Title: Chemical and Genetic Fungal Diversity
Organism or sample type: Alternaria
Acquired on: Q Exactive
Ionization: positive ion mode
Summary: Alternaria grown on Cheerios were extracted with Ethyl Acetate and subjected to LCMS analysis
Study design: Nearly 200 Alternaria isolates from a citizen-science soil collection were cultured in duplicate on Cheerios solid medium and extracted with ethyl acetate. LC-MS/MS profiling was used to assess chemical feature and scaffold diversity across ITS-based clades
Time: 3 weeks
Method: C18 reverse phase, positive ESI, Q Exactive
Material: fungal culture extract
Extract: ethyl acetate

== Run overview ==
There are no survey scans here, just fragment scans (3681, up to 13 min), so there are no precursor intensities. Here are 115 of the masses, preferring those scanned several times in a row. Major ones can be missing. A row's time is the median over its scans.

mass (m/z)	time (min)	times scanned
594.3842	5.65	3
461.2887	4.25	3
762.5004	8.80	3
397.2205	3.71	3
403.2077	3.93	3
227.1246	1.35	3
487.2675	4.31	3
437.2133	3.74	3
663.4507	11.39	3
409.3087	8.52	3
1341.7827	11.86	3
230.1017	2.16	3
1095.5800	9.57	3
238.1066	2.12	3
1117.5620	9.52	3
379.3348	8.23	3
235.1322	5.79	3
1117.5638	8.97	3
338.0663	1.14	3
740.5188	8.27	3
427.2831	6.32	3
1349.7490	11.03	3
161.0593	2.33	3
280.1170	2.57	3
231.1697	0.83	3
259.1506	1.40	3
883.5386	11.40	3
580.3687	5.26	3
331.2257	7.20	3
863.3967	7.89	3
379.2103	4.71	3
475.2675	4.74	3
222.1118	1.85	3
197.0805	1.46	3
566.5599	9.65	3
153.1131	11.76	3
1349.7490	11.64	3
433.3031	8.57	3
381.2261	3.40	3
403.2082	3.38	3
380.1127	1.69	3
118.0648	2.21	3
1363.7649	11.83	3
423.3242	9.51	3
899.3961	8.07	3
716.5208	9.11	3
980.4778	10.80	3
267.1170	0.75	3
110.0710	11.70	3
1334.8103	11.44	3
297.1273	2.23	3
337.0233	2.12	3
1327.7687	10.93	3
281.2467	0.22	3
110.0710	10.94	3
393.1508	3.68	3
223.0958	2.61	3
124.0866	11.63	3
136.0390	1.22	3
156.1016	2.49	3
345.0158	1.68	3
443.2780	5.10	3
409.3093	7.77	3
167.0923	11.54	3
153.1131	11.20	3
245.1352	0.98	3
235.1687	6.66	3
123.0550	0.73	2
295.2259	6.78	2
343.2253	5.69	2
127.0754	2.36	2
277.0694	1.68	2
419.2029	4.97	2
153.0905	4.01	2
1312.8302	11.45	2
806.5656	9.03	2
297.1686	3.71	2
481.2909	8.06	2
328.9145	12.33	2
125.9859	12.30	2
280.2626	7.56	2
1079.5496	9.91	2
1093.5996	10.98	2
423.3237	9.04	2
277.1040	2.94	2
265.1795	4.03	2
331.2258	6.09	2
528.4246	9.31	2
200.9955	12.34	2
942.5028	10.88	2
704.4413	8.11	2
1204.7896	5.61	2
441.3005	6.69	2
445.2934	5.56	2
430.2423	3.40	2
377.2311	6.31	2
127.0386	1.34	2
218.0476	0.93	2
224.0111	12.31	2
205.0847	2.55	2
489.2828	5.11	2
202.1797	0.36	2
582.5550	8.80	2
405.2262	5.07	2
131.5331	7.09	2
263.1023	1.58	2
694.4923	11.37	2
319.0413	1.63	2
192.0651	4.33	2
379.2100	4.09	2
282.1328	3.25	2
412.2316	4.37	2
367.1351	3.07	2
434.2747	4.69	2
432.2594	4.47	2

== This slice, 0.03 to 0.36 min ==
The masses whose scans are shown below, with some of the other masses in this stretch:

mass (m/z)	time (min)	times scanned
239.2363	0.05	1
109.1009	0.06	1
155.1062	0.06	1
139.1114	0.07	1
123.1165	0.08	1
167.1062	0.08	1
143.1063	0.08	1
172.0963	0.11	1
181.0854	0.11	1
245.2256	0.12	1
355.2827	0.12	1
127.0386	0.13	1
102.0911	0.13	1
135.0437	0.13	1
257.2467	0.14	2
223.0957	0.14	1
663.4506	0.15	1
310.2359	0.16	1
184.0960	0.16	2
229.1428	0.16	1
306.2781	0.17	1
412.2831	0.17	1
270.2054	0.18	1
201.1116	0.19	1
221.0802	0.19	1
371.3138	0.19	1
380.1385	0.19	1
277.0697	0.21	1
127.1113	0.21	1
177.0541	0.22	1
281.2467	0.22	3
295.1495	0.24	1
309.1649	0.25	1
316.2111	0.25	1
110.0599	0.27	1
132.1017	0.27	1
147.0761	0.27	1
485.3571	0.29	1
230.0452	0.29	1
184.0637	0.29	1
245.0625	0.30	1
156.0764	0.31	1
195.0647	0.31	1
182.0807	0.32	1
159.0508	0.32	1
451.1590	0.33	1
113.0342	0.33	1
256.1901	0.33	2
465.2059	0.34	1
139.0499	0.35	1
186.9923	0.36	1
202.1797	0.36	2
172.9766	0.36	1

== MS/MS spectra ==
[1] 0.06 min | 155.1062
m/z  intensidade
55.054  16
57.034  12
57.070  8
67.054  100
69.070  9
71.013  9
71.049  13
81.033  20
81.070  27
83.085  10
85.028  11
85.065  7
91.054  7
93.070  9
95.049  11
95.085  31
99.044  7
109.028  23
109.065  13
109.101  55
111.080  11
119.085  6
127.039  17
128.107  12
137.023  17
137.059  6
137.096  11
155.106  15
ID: Ion C9H15O2+, likely [M+H]+ of C9H14O2; structure open.
Peak assignments: 55.054 C4H7+; 57.034 C3H5O+ (loss of C6H10O); 57.070 C4H9+ (loss of C5H6O2); 67.054 C5H7+ (loss of C4H8O2); 69.070 C5H9+ (loss of C4H6O2); 71.013 C3H3O2+ (loss of C6H12); 71.049 C4H7O+ (loss of C5H8O); 81.033 C5H5O+ (loss of C4H10O); 81.070 C6H9+ (loss of C3H6O2); 83.085 C6H11+ (loss of C3H4O2); 85.028 C4H5O2+ (loss of C5H10); 85.065 C5H9O+ (loss of C4H6O); 91.054 C7H7+; 93.070 C7H9+ (loss of C2H6O2); 95.049 C6H7O+ (loss of C3H8O); 95.085 C7H11+ (loss of C2H4O2); 99.044 C5H7O2+ (loss of C4H8); 109.065 C7H9O+ (loss of C2H6O); 109.101 C8H13+ (loss of CH2O2); 111.080 C7H11O+ (loss of C2H4O); 119.085 C9H11+ (loss of 2 H2O); 137.096 C9H13O+ (loss of H2O); 155.106 C9H15O2+ (precursor)

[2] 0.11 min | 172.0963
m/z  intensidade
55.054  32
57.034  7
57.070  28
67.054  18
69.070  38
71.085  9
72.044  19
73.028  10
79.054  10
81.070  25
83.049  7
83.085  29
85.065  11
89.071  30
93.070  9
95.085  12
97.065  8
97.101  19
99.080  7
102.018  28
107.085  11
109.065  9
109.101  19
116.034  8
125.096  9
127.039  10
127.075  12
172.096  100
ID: Ion C8H14NO3+, likely [M+H]+ of C8H13NO3; structure open.
Peak assignments: 55.054 C4H7+; 57.034 C3H5O+; 57.070 C4H9+; 67.054 C5H7+; 69.070 C5H9+; 71.085 C5H11+; 72.044 C3H6NO+; 73.028 C3H5O2+ (loss of C5H9NO); 79.054 C6H7+ (loss of C2H7NO3); 81.070 C6H9+ (loss of C2H5NO3); 83.049 C5H7O+ (loss of C3H7NO2); 83.085 C6H11+ (loss of C2H3NO3); 85.065 C5H9O+ (loss of C3H5NO2); 93.070 C7H9+ (loss of CH5NO3); 95.085 C7H11+ (loss of CH3NO3); 97.065 C6H9O+ (loss of C2H5NO2); 97.101 C7H13+ (loss of CHNO3); 99.080 C6H11O+ (loss of C2H3NO2); 102.018 C3H4NO3+ (loss of C5H10); 109.065 C7H9O+ (loss of CH5NO2); 116.034 C4H6NO3+ (loss of C4H8); 127.039 C6H7O3+ (loss of C2H7N); 127.075 C7H11O2+ (loss of CH3NO); 172.096 C8H14NO3+ (precursor)

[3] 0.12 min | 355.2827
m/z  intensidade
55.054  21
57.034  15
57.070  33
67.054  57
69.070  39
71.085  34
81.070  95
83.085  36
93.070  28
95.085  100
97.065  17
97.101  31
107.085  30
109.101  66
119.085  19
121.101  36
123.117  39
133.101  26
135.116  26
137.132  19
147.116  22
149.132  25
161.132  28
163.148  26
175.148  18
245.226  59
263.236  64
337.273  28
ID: Ion C21H39O4+, likely [M+H]+ of C21H38O4; structure open.
Peak assignments: 55.054 C4H7+; 57.034 C3H5O+; 57.070 C4H9+; 67.054 C5H7+; 69.070 C5H9+; 71.085 C5H11+; 81.070 C6H9+; 83.085 C6H11+; 93.070 C7H9+; 95.085 C7H11+; 97.065 C6H9O+; 97.101 C7H13+; 107.085 C8H11+; 109.101 C8H13+; 119.085 C9H11+; 121.101 C9H13+; 123.117 C9H15+; 133.101 C10H13+; 135.116 C10H15+; 137.132 C10H17+; 147.116 C11H15+; 149.132 C11H17+; 161.132 C12H17+; 163.148 C12H19+; 175.148 C13H19+; 245.226 C18H29+; 263.236 C18H31O+ (loss of C3H8O3); 337.273 C21H37O3+ (loss of H2O)

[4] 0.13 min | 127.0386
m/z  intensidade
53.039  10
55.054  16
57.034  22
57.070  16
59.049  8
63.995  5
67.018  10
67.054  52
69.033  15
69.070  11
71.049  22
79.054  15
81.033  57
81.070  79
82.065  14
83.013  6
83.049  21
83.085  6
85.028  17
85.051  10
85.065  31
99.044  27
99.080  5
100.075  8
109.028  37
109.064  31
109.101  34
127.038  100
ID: Composition C6H7O3+; not identified further.
Peak assignments: 53.039 C4H5+ (loss of C2H2O3); 55.054 C4H7+ (loss of C2O3); 57.034 C3H5O+ (loss of C3H2O2); 67.018 C4H3O+ (loss of C2H4O2); 69.033 C4H5O+ (loss of C2H2O2); 71.049 C4H7O+ (loss of C2O2); 81.033 C5H5O+ (loss of CH2O2); 83.013 C4H3O2+ (loss of C2H4O); 83.049 C5H7O+ (loss of CO2); 85.028 C4H5O2+ (loss of C2H2O); 99.044 C5H7O2+ (loss of CO); 109.028 C6H5O2+ (loss of H2O); 127.038 C6H7O3+ (precursor)

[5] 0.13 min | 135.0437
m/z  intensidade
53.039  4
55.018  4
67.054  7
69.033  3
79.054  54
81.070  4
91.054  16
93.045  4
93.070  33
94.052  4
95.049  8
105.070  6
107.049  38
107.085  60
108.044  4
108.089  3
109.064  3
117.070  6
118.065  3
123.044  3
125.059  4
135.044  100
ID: Composition C8H7O2+; not identified further.
Peak assignments: 53.039 C4H5+ (loss of C4H2O2); 55.018 C3H3O+ (loss of C5H4O); 69.033 C4H5O+ (loss of C4H2O); 79.054 C6H7+ (loss of C2O2); 91.054 C7H7+ (loss of CO2); 107.049 C7H7O+ (loss of CO); 135.044 C8H7O2+ (precursor)

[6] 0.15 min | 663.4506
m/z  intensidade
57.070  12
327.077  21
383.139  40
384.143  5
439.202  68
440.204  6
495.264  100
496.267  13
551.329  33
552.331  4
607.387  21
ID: [M+H]+ of C42H63O4P; probably Tris(2,4-di-tert-butylphenyl)phosphate, CC(C)(C)c1ccc(OP(=O)(Oc2ccc(C(C)(C)C)cc2C(C)(C)C)Oc2ccc(C(C)(C)C)cc2C(C)(C)C)c(C(C)(C)C)c1 or a near isomer. Class: Organic phosphoric acids and derivatives.
Peak assignments: 57.070 C4H9+; 327.077 C18H16O4P+; 383.139 C22H24O4P+; 439.202 C26H32O4P+; 495.264 C30H40O4P+; 551.329 C34H48O4P+
Chance of each structure for C42H63O4P [M+H]+: Tris(2,4-di-tert-butylphenyl)phosphate, CC(C)(C)c1ccc(OP(=O)(Oc2ccc(C(C)(C)C)cc2C(C)(C)C)Oc2ccc(C(C)(C)C)cc2C(C)(C)C)c(C(C)(C)C)c1, p=0.41; not listed, p=0.59

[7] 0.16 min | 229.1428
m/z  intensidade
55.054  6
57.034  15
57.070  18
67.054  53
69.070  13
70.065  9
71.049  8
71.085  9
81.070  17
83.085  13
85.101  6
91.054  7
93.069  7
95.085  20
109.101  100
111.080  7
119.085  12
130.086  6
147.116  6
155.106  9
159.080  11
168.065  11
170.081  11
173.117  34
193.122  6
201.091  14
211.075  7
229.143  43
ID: Ion C12H21O4+, likely [M+H]+ of C12H20O4; structure open. A better scan would help confirm this.
Peak assignments: 55.054 C4H7+; 57.034 C3H5O+; 57.070 C4H9+; 67.054 C5H7+; 69.070 C5H9+; 71.049 C4H7O+; 71.085 C5H11+; 81.070 C6H9+; 83.085 C6H11+; 85.101 C6H13+; 91.054 C7H7+; 93.069 C7H9+; 95.085 C7H11+; 109.101 C8H13+; 111.080 C7H11O+; 119.085 C9H11+; 147.116 C11H15+; 155.106 C9H15O2+ (loss of C3H6O2); 159.080 C11H11O+; 173.117 C9H17O3+ (loss of C3H4O); 193.122 C12H17O2+ (loss of 2 H2O); 229.143 C12H21O4+ (precursor)

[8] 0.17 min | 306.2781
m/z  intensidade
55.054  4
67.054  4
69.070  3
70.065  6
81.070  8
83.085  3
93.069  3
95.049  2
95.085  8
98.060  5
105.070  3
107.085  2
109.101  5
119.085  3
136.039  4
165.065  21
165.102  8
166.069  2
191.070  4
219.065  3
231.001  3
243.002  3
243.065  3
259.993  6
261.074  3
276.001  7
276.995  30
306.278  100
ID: Best ion formula, uncertain: C20H36NO+.

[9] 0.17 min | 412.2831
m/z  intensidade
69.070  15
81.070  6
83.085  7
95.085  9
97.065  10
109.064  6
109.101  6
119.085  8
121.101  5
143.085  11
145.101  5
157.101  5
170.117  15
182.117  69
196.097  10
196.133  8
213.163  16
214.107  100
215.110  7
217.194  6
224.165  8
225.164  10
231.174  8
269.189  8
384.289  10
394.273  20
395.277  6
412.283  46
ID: Composition C26H38NO3+; not identified further.
Peak assignments: 69.070 C5H9+; 81.070 C6H9+; 83.085 C6H11+; 95.085 C7H11+; 97.065 C6H9O+; 109.064 C7H9O+; 109.101 C8H13+; 119.085 C9H11+; 121.101 C9H13+; 143.085 C11H11+; 145.101 C11H13+; 157.101 C12H13+; 170.117 C9H16NO2+; 182.117 C10H16NO2+; 196.097 C10H14NO3+; 196.133 C11H18NO2+; 213.163 C16H21+; 217.194 C16H25+; 224.165 C13H22NO2+; 225.164 C17H21+; 231.174 C16H23O+; 269.189 C19H25O+; 384.289 C25H38NO2+ (loss of CO); 394.273 C26H36NO2+ (loss of H2O); 412.283 C26H38NO3+ (precursor)

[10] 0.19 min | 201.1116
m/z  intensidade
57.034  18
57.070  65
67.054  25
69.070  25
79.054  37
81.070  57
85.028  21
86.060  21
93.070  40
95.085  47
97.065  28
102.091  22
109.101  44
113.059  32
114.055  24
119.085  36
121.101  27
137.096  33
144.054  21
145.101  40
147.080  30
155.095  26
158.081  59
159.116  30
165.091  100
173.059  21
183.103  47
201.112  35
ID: Ion C10H17O4+, likely [M+H]+ of C10H16O4; structure open.
Peak assignments: 57.034 C3H5O+; 57.070 C4H9+; 67.054 C5H7+; 69.070 C5H9+; 79.054 C6H7+; 81.070 C6H9+; 85.028 C4H5O2+; 93.070 C7H9+; 95.085 C7H11+; 97.065 C6H9O+; 109.101 C8H13+ (loss of C2H4O4); 113.059 C6H9O2+ (loss of C4H8O2); 119.085 C9H11+; 121.101 C9H13+ (loss of CH4O4); 137.096 C9H13O+ (loss of CH2O2 + H2O); 147.080 C10H11O+ (loss of 3 H2O); 165.091 C10H13O2+ (loss of 2 H2O); 201.112 C10H17O4+ (precursor)

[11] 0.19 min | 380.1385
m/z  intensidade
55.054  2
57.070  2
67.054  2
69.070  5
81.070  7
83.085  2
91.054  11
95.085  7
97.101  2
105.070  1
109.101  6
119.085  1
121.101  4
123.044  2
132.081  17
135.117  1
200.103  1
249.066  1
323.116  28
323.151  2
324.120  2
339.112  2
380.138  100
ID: Likely Benzomalvin B, CN1C(=O)c2ccccc2-n2c(nc3ccccc3c2=O)C1=Cc1ccccc1 (C24H17N3O2, [M+H]+). Class: Pyrimidodiazepines.
Peak assignments: 55.054 C4H7+; 67.054 C5H7+; 81.070 C6H9+; 91.054 C7H7+ benzyl/tropylium; 105.070 C8H9+; 123.044 C7H7O2+; 132.081 C9H10N+; 249.066 C15H9N2O2+; 323.116 C22H15N2O+ (loss of C2H3NO); 339.112 C22H15N2O2+ (loss of C2H3N); 380.138 C24H18N3O2+ (precursor)
Chance of each structure for C24H17N3O2 [M+H]+: Benzomalvin B, CN1C(=O)c2ccccc2-n2c(nc3ccccc3c2=O)C1=Cc1ccccc1, p=0.82; not listed, p=0.18

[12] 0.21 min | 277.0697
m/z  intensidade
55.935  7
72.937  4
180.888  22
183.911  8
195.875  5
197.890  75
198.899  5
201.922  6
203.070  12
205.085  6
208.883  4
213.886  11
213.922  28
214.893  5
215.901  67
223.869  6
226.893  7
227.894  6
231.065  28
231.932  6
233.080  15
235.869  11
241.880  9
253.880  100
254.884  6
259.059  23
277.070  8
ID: Best ion formula, uncertain: C14H13O6+. Some main peaks are unassigned, so the spectrum may be mixed.

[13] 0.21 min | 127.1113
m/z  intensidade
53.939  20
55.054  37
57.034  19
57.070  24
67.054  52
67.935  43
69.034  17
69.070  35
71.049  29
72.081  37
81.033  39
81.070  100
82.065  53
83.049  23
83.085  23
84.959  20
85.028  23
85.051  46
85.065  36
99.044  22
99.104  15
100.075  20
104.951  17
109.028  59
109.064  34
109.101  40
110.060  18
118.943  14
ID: Precursor loses H2O to 109.101, C3H6 to 85.065, C2H6O to 81.070, C4H8 to 71.049. Small ions: 109.101 C8H13+, 85.065 C5H9O+, 83.085 C6H11+, 83.049 C5H7O+, 82.065 C5H8N+, 81.070 C6H9+, 72.081 C4H10N+, 71.049 C4H7O+, 69.070 C5H9+, 69.034 C4H5O+, 67.054 C5H7+, 57.070 C4H9+, 57.034 C3H5O+, 55.054 C4H7+.

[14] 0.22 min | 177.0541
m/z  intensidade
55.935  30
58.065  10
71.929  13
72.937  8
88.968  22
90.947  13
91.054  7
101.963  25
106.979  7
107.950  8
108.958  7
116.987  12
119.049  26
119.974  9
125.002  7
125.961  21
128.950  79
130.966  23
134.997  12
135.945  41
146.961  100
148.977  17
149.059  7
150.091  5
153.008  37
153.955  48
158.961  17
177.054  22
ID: Composition C10H9O3+; not identified further. A better scan would help confirm this. Some main peaks are unassigned, so the spectrum may be mixed.

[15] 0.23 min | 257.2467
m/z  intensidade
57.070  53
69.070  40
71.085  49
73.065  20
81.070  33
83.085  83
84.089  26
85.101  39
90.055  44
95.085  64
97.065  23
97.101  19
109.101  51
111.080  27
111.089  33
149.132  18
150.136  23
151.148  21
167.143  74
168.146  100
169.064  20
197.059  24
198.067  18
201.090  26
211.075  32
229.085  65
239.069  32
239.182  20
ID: Composition C16H33O2+; not identified further.

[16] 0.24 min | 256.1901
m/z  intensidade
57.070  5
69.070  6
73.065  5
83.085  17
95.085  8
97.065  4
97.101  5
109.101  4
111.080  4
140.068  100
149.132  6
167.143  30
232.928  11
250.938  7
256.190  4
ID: Best ion formula, uncertain: C14H26NO3+. Some main peaks are unassigned, so the spectrum may be mixed.

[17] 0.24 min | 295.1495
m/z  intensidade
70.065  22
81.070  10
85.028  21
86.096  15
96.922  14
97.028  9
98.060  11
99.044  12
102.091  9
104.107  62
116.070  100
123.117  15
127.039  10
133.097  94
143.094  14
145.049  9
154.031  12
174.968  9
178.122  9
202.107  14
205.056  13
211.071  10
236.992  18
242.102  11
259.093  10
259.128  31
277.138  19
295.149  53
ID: Ion C11H23N2O7+, likely [M+H]+ of C11H22N2O7; structure open.
Peak assignments: 70.065 C4H8N+; 81.070 C6H9+; 85.028 C4H5O2+; 86.096 C5H12N+; 97.028 C5H5O2+; 98.060 C5H8NO+; 99.044 C5H7O2+; 102.091 C5H12NO+; 104.107 C5H14NO+; 116.070 C5H10NO2+; 123.117 C9H15+; 127.039 C6H7O3+; 133.097 C5H13N2O2+; 145.049 C6H9O4+; 202.107 C9H16NO4+ (loss of C2H7NO3); 211.071 C9H11N2O4+; 242.102 C11H16NO5+ (loss of 2 H2O + NH3); 259.128 C11H19N2O5+ (loss of 2 H2O); 277.138 C11H21N2O6+ (loss of H2O); 295.149 C11H23N2O7+ (precursor)

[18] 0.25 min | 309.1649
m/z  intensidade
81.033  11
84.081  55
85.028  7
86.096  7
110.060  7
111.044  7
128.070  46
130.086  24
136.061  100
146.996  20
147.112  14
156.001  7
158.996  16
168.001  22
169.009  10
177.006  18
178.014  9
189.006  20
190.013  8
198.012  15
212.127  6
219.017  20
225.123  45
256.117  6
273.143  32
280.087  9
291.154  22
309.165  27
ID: Composition C12H25N2O7+; not identified further. Class: Carboxylic acids and derivatives.
Peak assignments: 81.033 C5H5O+; 84.081 C5H10N+; 85.028 C4H5O2+; 86.096 C5H12N+; 110.060 C6H8NO+; 111.044 C6H7O2+; 128.070 C6H10NO2+; 130.086 C6H12NO2+; 147.112 C6H15N2O2+; 169.009 C2H5N2O7+; 212.127 C11H18NO3+; 225.123 C11H17N2O3+; 256.117 C12H18NO5+ (loss of 2 H2O + NH3); 273.143 C12H21N2O5+ (loss of 2 H2O); 291.154 C12H23N2O6+ (loss of H2O); 309.165 C12H25N2O7+ (precursor)

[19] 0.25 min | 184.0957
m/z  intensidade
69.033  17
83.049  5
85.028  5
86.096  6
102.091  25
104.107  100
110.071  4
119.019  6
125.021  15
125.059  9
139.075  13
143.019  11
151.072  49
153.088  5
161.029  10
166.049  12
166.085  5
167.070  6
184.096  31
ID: Best ion formula, uncertain: C9H14NO3+.

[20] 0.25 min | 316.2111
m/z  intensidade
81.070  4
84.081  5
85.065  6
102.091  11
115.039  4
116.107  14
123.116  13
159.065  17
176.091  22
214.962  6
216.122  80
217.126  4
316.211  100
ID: [M+H]+ of C16H29NO5; best candidate, uncertain: COC(=O)CCC(=O)OCCN1C(C)(C)CC(O)CC1(C)C.
Peak assignments: 81.070 C6H9+; 84.081 C5H10N+; 85.065 C5H9O+; 102.091 C5H12NO+; 115.039 C5H7O3+; 116.107 C6H14NO+; 123.116 C9H15+; 159.065 C7H11O4+; 176.091 C7H14NO4+; 216.122 C10H18NO4+; 316.211 C16H30NO5+ (precursor)
Chance of each structure for C16H29NO5 [M+H]+: COC(=O)CCC(=O)OCCN1C(C)(C)CC(O)CC1(C)C, p=0.63; C=C(CC(=O)OC)OOCCN1C(C)(C)CC(O)CC1(C)C, p=0.06; COC(=O)CCC(=O)OCCN1C(C)(C)CCC(O)C1(C)C, p=0.03; not listed, p=0.28

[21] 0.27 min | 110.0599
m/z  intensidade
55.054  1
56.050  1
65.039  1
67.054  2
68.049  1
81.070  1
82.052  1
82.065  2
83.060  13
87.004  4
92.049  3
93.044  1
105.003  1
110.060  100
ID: Composition C6H8NO+; not identified further.

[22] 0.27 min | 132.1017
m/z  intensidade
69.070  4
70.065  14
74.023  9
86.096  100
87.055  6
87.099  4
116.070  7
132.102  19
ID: [M+H]+ of C6H13NO2; a weak lead is Leucine, CC(C)CC(N)C(=O)O or something close to it. Class: Carboxylic acids and derivatives.
Peak assignments: 69.070 C5H9+ (loss of CH5NO2); 70.065 C4H8N+ (loss of C2H6O2); 74.023 C2H4NO2+ (loss of C4H10); 86.096 C5H12N+ (loss of CH2O2); 116.070 C5H10NO2+ (loss of CH4); 132.102 C6H14NO2+ (precursor)

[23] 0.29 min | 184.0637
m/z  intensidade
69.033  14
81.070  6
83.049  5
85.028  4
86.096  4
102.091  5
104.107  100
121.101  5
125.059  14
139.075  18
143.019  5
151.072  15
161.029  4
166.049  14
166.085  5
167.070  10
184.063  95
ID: [M+H]+ of C5H13NO4S; best candidate, uncertain: choline sulfate, C[N+](C)(C)CCOS(=O)(=O)[O-]. A better scan would help confirm this.
Peak assignments: 69.033 C4H5O+; 83.049 C5H7O+; 85.028 C4H5O2+; 86.096 C5H12N+ (loss of H2O4S); 102.091 C5H12NO+ (loss of H2O3S); 104.107 C5H14NO+ (loss of SO3); 184.063 C5H14NO4S+ (precursor)
Chance of each structure for C5H13NO4S [M+H]+: choline sulfate, C[N+](C)(C)CCOS(=O)(=O)[O-], p=0.66; not listed, p=0.34

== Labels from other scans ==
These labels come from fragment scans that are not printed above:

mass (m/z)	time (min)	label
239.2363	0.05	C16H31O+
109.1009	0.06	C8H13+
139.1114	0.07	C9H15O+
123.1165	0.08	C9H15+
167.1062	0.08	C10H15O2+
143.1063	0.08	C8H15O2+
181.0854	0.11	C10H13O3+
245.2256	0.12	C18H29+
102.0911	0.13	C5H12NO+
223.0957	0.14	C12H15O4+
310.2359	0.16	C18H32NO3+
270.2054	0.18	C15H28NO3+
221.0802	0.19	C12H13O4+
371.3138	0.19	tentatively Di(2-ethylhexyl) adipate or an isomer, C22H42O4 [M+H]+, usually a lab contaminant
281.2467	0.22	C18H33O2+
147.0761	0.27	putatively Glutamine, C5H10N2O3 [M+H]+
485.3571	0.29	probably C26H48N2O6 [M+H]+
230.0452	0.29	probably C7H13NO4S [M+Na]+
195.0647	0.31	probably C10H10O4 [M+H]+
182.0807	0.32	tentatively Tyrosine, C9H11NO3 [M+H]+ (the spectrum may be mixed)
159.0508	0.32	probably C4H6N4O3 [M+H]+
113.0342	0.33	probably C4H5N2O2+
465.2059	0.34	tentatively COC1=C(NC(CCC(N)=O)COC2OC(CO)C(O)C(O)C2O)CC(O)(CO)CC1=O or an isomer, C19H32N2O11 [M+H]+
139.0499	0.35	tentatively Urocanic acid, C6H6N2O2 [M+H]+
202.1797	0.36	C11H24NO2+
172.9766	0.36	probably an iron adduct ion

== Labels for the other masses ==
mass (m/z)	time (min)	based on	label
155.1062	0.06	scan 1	probably C9H14O2 [M+H]+
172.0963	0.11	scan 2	probably C8H13NO3 [M+H]+
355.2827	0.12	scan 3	probably C21H38O4 [M+H]+
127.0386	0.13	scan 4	C6H7O3+
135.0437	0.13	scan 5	C8H7O2+
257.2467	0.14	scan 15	probably C16H33O2+
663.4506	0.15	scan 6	likely Tris(2,4-di-tert-butylphenyl)phosphate or an isomer, C42H63O4P [M+H]+, usually a lab contaminant
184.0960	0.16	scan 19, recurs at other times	tentatively C9H14NO3+ (perhaps background, or a peak's tail)
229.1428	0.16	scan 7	probably C12H20O4 [M+H]+
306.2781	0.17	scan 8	tentatively C20H36NO+
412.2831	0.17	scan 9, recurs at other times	C26H38NO3+ (perhaps background, or a peak's tail)
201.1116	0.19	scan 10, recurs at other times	probably C10H16O4 [M+H]+ (perhaps background, or a peak's tail)
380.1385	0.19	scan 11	likely Benzomalvin B, C24H17N3O2 [M+H]+
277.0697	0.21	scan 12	tentatively C14H13O6+ (the spectrum may be mixed)
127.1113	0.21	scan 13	unassigned
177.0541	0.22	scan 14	probably C10H9O3+ (the spectrum may be mixed)
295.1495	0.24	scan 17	probably C11H22N2O7 [M+H]+
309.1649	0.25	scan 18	C12H25N2O7+
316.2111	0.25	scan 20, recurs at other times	tentatively COC(=O)CCC(=O)OCCN1C(C)(C)CC(O)CC1(C)C, C16H29NO5 [M+H]+, usually a lab contaminant (perhaps background, or a peak's tail)
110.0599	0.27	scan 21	probably C6H8NO+
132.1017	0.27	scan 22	tentatively Leucine or an isomer, C6H13NO2 [M+H]+
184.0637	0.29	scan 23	tentatively choline sulfate, C5H13NO4S [M+H]+
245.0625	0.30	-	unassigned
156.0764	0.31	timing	probably [M+NH4]+ of the molecule that gives 139.0499 (tentatively Urocanic acid)
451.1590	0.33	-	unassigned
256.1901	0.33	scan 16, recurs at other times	tentatively C14H26NO3+ (the spectrum may be mixed) (perhaps background, or a peak's tail)
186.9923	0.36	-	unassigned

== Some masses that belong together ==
- At 0.35 min, 2 masses probably come from one molecule, tentatively Urocanic acid (C6H6N2O2): 139.0499 [M+H]+ and 156.0764 [M+NH4]+.